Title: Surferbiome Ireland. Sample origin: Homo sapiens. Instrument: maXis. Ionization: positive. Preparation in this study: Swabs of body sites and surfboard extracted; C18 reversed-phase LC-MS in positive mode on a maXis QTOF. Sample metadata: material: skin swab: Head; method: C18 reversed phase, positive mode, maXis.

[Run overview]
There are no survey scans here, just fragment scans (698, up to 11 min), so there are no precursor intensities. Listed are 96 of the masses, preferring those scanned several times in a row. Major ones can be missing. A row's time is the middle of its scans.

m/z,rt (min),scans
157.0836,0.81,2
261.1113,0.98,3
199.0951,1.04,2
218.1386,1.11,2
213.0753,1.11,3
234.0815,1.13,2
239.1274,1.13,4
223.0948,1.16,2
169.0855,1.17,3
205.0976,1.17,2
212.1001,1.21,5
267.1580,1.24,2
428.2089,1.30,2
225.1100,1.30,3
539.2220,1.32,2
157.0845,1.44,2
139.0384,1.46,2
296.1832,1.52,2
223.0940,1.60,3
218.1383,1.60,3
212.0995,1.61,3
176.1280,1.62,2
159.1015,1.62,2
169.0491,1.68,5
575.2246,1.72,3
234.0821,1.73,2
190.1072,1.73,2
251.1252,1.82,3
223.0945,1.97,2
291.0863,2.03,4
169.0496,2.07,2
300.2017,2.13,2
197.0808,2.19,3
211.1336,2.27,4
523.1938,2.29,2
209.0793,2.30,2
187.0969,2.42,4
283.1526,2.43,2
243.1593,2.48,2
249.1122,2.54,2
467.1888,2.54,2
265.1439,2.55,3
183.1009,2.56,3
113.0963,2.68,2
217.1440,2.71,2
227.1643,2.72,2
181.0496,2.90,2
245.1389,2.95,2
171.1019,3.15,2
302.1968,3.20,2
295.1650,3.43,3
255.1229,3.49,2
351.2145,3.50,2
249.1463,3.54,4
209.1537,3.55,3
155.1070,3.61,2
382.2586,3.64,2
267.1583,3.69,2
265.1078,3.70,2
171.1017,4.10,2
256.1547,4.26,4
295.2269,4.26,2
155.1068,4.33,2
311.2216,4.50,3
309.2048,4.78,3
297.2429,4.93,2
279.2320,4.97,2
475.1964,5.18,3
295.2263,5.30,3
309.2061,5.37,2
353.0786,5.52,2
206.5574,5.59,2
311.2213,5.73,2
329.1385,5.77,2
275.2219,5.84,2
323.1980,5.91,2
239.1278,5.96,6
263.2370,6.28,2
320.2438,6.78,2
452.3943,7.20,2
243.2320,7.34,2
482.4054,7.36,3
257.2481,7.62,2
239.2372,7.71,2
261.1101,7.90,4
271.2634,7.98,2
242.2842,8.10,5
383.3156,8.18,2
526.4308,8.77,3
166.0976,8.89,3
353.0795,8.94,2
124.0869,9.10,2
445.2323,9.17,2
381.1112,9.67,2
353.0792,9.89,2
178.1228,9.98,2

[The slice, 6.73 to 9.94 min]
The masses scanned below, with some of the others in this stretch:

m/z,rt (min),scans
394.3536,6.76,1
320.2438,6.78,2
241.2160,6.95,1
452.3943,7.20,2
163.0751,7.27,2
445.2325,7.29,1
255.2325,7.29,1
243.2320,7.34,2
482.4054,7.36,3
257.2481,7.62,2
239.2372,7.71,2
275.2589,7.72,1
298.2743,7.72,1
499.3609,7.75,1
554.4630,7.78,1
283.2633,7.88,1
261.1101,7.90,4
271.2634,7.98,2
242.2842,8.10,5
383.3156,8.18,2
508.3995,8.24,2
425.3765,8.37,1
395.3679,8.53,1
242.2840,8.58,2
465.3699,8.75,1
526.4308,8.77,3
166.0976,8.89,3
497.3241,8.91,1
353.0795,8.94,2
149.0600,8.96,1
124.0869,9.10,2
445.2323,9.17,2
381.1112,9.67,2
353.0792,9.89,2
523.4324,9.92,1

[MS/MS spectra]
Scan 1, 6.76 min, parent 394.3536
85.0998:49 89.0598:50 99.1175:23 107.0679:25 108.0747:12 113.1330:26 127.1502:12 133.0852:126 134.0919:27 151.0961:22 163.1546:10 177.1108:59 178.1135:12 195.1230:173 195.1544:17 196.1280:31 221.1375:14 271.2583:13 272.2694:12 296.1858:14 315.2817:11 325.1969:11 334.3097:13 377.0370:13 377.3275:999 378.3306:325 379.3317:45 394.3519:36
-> Tentative composition C21H48NO5+. This ion alone may not settle the call. Estimated probability 0.86.
Assigned peaks:
- 195.1230 C8H19O5+
- 377.3275 C21H45O5+
- 394.3519 C21H48NO5+ (precursor)

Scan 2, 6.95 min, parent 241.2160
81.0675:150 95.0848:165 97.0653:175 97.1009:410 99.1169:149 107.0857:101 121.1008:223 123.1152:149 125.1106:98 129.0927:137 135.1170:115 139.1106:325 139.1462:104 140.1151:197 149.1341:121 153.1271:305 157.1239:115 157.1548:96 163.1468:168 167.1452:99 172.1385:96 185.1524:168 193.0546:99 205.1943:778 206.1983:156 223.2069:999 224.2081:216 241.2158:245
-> Ion C15H29O2+, likely [M+H]+ of C15H28O2; structure open. Estimated probability 0.91.
Assigned peaks:
- 95.0848 C7H11+
- 97.0653 C6H9O+
- 97.1009 C7H13+
- 99.1169 C7H15+
- 107.0857 C8H11+
- 121.1008 C9H13+
- 153.1271 C10H17O+
- 185.1524 C11H21O2+
- 205.1943 C15H25+
- 223.2069 C15H27O+
- 241.2158 C15H29O2+ (precursor)

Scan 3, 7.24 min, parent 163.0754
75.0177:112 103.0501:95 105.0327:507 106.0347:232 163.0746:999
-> Ion C10H11O2+, likely [M+H]+ of C10H10O2; structure open. Estimated probability 0.90.
Candidates for C10H10O2 [M+H]+, with the chance of each:
- Benzoylacetone, CC(=O)CC(=O)c1ccccc1 (13%)
- [6-(2-methoxyethenyl)cyclohexa-2,4-dien-1-ylidene]methanone, COC=CC1C=CC=CC1=C=O (13%)
- 1-ethyl-3-phenyl-2,4-dioxabicyclo[1.1.0]butane, CCC12OC1(c1ccccc1)O2 (9%)
- Allyl benzoate, C=CCOC(=O)c1ccccc1 (8%)
- other (57%)
Assigned peaks:
- 105.0327 C7H5O+
- 163.0746 C10H11O2+ (precursor)

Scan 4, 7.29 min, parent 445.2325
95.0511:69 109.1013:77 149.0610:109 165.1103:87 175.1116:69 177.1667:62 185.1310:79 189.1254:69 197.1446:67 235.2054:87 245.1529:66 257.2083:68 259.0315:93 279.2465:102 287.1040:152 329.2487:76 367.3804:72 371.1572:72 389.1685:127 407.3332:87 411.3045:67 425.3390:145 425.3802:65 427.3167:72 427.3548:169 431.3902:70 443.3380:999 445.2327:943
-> Neutral losses: C4H8 to 389.1685. By mass alone: 109.1013 C8H13+.

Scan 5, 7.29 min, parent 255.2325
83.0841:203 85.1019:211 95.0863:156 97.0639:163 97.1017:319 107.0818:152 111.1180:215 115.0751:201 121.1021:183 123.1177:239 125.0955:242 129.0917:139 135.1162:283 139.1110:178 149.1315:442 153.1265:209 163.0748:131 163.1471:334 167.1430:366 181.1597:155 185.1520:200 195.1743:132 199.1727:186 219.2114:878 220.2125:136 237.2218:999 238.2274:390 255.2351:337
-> Ion formula C16H31O2+; adduct and structure open. Estimated probability 1.00.
Assigned peaks:
- 85.1019 C6H13+
- 95.0863 C7H11+
- 97.0639 C6H9O+
- 97.1017 C7H13+
- 115.0751 C6H11O2+
- 121.1021 C9H13+
- 123.1177 C9H15+
- 125.0955 C8H13O+
- 129.0917 C7H13O2+
- 135.1162 C10H15+
- 139.1110 C9H15O+
- 153.1265 C10H17O+
- 167.1430 C11H19O+
- 181.1597 C12H21O+
- 195.1743 C13H23O+
- 219.2114 C16H27+
- 237.2218 C16H29O+

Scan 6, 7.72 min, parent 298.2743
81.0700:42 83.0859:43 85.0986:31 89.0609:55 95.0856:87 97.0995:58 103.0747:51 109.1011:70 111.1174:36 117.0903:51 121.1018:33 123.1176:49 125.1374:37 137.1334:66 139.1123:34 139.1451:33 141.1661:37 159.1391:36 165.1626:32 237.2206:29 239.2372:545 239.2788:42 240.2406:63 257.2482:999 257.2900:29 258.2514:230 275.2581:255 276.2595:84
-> Ion formula C18H36NO2+; adduct and structure open. Estimated probability 0.95.
Assigned peaks:
- 81.0700 C6H9+
- 83.0859 C6H11+
- 95.0856 C7H11+
- 103.0747 C5H11O2+
- 109.1011 C8H13+
- 117.0903 C6H13O2+
- 123.1176 C9H15+
- 137.1334 C10H17+
- 239.2372 C16H31O+
- 257.2482 C16H33O2+

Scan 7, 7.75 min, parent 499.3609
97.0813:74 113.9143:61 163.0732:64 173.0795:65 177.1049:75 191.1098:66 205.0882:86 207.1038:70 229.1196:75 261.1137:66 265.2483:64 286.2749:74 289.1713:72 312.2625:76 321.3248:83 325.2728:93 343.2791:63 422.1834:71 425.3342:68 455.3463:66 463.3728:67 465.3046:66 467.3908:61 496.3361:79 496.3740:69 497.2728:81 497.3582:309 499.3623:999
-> No annotation.

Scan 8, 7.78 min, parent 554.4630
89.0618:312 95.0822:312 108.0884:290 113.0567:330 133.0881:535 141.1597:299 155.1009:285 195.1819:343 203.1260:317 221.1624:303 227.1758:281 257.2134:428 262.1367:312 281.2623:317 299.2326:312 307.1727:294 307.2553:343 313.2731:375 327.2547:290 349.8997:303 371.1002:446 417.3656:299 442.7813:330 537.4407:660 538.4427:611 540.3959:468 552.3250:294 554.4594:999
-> Ion formula C29H64NO8+; adduct and structure open. This scan alone may not settle the call. Much of the strong signal is not assigned to this ion.

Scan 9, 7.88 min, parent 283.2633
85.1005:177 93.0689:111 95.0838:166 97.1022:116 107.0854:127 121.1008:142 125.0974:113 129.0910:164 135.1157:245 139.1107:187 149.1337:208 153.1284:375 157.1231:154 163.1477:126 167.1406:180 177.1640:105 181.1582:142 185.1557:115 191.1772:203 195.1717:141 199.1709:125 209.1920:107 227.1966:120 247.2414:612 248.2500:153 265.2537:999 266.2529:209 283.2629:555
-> Ion formula C18H35O2+; adduct and structure open. Estimated probability 1.00.
Assigned peaks:
- 85.1005 C6H13+
- 93.0689 C7H9+
- 107.0854 C8H11+
- 121.1008 C9H13+
- 129.0910 C7H13O2+
- 139.1107 C9H15O+
- 153.1284 C10H17O+
- 157.1231 C9H17O2+
- 181.1582 C12H21O+
- 247.2414 C18H31+
- 265.2537 C18H33O+
- 283.2629 C18H35O2+ (precursor)

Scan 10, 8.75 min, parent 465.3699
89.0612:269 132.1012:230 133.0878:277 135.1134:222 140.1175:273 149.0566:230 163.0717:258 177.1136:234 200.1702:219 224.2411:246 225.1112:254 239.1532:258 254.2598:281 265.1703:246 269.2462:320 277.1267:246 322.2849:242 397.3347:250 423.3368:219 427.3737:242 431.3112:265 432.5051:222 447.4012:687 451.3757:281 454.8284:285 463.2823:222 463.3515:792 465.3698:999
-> Tentative composition C30H50NaO2+. This ion alone may not settle the call. Much of the strong signal is not assigned to this ion.

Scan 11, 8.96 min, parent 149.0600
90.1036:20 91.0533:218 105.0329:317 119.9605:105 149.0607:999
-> Ion C9H9O2+, likely [M+H]+ of C9H8O2; structure open. Estimated probability 0.97.
Assigned peaks:
- 91.0533 C7H7+
- 105.0329 C7H5O+
- 149.0607 C9H9O2+ (precursor)

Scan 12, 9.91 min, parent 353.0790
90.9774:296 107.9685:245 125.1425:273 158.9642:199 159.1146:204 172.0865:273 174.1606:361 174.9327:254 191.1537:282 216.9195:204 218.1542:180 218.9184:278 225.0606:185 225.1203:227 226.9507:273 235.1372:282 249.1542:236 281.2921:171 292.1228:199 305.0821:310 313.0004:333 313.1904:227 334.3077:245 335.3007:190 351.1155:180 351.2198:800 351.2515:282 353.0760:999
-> By mass alone: 172.0865 C10H10N3+.

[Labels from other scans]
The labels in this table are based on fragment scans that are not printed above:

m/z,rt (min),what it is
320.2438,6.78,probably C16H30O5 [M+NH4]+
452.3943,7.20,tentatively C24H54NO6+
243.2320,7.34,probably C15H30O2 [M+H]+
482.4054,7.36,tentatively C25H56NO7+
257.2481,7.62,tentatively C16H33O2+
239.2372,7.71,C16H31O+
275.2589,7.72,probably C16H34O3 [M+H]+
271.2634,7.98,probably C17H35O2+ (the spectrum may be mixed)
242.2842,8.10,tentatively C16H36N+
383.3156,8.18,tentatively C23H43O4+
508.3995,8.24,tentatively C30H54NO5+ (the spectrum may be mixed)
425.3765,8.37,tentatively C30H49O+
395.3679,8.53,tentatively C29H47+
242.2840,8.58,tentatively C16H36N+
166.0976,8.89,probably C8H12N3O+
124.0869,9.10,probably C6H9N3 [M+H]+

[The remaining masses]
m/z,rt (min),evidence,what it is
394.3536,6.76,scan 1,tentatively C21H48NO5+
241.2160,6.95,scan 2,probably C15H28O2 [M+H]+
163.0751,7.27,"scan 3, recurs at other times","probably C10H10O2 [M+H]+ (perhaps background, or a peak's tail)"
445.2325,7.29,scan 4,not assigned
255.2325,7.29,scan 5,C16H31O2+
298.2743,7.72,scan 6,C18H36NO2+
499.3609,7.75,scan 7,not assigned
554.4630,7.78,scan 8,probably C29H64NO8+ (the spectrum may be mixed)
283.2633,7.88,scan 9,C18H35O2+
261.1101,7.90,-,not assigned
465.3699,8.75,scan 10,tentatively C30H50NaO2+ (the spectrum may be mixed)
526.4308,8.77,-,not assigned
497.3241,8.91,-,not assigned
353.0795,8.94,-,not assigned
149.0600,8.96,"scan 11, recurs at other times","probably C9H8O2 [M+H]+ (perhaps background, or a peak's tail)"
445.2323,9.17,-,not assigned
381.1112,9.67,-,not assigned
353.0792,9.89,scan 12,not assigned
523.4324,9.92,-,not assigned